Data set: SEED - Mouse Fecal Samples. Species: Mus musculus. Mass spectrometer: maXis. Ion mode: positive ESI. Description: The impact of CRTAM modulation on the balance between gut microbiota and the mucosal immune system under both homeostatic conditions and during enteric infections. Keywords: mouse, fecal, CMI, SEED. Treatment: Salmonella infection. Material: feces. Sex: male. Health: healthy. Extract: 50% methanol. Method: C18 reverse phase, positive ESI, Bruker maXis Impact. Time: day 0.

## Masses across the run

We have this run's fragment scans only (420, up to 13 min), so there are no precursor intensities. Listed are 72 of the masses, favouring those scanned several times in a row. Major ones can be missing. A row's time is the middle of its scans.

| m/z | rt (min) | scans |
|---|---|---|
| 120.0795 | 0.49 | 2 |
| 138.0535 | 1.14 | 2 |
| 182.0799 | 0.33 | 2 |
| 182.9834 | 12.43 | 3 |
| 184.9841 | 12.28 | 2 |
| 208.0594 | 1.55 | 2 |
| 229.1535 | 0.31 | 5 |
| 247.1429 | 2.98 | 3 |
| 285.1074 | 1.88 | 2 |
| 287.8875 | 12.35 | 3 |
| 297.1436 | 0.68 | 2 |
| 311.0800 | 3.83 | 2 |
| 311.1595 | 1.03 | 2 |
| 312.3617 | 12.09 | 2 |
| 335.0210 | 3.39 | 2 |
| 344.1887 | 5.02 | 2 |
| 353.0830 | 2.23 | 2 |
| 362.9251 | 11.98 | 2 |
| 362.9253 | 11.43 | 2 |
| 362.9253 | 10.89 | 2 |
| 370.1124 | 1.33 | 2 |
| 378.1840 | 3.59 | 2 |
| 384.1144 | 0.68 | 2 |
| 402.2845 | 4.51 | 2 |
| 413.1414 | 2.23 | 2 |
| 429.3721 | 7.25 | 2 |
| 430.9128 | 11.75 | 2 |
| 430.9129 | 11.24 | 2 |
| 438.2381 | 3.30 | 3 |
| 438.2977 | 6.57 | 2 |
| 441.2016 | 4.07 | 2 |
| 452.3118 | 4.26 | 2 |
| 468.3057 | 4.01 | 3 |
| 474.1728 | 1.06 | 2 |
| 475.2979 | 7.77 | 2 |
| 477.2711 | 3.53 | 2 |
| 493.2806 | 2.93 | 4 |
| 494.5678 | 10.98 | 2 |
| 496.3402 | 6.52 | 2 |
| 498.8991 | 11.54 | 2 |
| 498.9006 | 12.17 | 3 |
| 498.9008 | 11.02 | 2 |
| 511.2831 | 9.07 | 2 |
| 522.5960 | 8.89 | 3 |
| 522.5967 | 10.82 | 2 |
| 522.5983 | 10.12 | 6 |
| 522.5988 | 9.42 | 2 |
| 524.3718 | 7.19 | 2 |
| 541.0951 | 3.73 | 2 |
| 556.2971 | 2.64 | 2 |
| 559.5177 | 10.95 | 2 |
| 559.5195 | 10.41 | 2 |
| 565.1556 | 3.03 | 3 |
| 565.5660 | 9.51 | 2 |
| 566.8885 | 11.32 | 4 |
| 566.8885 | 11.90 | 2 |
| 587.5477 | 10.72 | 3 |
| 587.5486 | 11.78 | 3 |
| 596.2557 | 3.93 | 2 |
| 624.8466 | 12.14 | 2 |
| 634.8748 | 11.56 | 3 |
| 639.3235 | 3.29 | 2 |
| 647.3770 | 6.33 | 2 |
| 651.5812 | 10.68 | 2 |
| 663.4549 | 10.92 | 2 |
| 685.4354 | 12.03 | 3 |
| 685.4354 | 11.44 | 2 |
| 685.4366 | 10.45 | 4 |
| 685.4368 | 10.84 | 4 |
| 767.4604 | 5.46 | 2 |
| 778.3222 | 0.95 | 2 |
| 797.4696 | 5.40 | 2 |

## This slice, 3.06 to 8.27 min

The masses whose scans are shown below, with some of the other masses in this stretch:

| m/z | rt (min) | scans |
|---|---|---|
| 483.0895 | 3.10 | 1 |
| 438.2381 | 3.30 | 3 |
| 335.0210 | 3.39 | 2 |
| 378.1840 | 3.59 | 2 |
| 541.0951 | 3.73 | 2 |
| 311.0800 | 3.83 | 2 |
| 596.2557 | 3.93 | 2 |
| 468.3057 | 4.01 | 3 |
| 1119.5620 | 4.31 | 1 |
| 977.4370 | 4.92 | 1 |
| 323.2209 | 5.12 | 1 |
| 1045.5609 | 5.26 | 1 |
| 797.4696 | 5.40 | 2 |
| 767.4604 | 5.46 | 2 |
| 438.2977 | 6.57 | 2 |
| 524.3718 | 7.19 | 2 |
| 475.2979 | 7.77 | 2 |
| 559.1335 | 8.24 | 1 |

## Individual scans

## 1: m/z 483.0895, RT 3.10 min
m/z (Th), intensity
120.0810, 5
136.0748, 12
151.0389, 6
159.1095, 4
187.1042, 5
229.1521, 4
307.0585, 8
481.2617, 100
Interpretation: Ion formula C22H20NaO11+; adduct and structure open. Another ion of the same compound would help confirm this. Much of the strong signal is not assigned to this ion.

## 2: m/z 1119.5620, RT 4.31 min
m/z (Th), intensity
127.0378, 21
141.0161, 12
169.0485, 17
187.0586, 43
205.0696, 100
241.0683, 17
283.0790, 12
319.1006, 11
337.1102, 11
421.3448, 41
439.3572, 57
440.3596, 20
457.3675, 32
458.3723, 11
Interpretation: Ion C54H87O24+, likely [M+H]+ of C54H86O24; structure open.
Annotated peaks:
127.0378 C6H7O3+
141.0161 C6H5O4+
169.0485 C8H9O4+
187.0586 C8H11O5+
205.0696 C8H13O6+
241.0683 C11H13O6+
283.0790 C13H15O7+
319.1006 C13H19O9+
337.1102 C13H21O10+
421.3448 C30H45O+
439.3572 C30H47O2+
457.3675 C30H49O3+

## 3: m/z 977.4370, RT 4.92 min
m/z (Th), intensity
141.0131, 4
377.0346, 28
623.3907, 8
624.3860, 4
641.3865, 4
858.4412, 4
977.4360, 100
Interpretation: Best ion formula, uncertain: C47H70NaO20+.
Possible structures for C47H70O20 [M+Na]+ (probability):
CC1(C)CCC2(C(=O)OC3OC(CO)C(O)C(O)C3O)CCC3(C)C(=CCC4C5(C)CCC(OC6OC(C(=O)O)C7OC(O)(C(=O)O)C(OCC(=O)O)OC7C6O)C(C)(C)C5CCC43C)C2C1 0.42
something else 0.58

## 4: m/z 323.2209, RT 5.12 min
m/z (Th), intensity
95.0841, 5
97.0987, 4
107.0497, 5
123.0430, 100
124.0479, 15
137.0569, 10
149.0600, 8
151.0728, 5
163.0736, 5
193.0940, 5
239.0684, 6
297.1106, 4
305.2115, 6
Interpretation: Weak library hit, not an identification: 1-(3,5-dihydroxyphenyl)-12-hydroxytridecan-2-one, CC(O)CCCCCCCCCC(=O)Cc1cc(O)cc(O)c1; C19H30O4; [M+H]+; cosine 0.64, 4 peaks.

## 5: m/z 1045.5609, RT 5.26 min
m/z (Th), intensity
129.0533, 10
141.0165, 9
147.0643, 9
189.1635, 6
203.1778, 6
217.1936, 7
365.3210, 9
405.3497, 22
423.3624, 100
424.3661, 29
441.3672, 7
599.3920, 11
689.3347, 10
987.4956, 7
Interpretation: Ion formula C52H85O21+; adduct and structure open. This scan alone may not settle the call.

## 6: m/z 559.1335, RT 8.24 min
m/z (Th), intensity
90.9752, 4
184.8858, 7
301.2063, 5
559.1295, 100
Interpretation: Likely siloxane background ion. This scan alone may not settle the call.

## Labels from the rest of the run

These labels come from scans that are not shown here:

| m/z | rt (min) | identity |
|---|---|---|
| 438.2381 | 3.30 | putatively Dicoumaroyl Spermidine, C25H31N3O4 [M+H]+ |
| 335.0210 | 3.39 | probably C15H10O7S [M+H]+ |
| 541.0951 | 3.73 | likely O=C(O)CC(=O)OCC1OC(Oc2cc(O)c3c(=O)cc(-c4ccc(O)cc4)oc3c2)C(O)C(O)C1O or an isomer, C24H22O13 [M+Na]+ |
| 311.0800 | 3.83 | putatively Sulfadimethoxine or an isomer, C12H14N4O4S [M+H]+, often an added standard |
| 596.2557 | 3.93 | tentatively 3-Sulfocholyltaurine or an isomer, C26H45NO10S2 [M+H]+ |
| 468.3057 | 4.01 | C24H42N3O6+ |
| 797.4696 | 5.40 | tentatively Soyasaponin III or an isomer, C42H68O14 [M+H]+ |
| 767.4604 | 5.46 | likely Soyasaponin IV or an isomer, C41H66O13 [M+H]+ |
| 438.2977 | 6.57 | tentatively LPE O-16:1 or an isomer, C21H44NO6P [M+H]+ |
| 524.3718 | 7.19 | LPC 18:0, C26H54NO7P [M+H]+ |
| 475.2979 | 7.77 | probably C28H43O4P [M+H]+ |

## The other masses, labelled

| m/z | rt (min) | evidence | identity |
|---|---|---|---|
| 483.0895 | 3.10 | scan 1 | probably C22H20NaO11+ (the spectrum may be mixed) |
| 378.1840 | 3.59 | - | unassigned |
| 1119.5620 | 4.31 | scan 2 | probably C54H86O24 [M+H]+ |
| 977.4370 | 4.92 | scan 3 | tentatively C47H70NaO20+ |
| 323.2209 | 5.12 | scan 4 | unassigned |
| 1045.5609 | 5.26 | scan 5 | probably C52H85O21+ |
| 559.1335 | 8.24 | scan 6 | probably a siloxane background ion |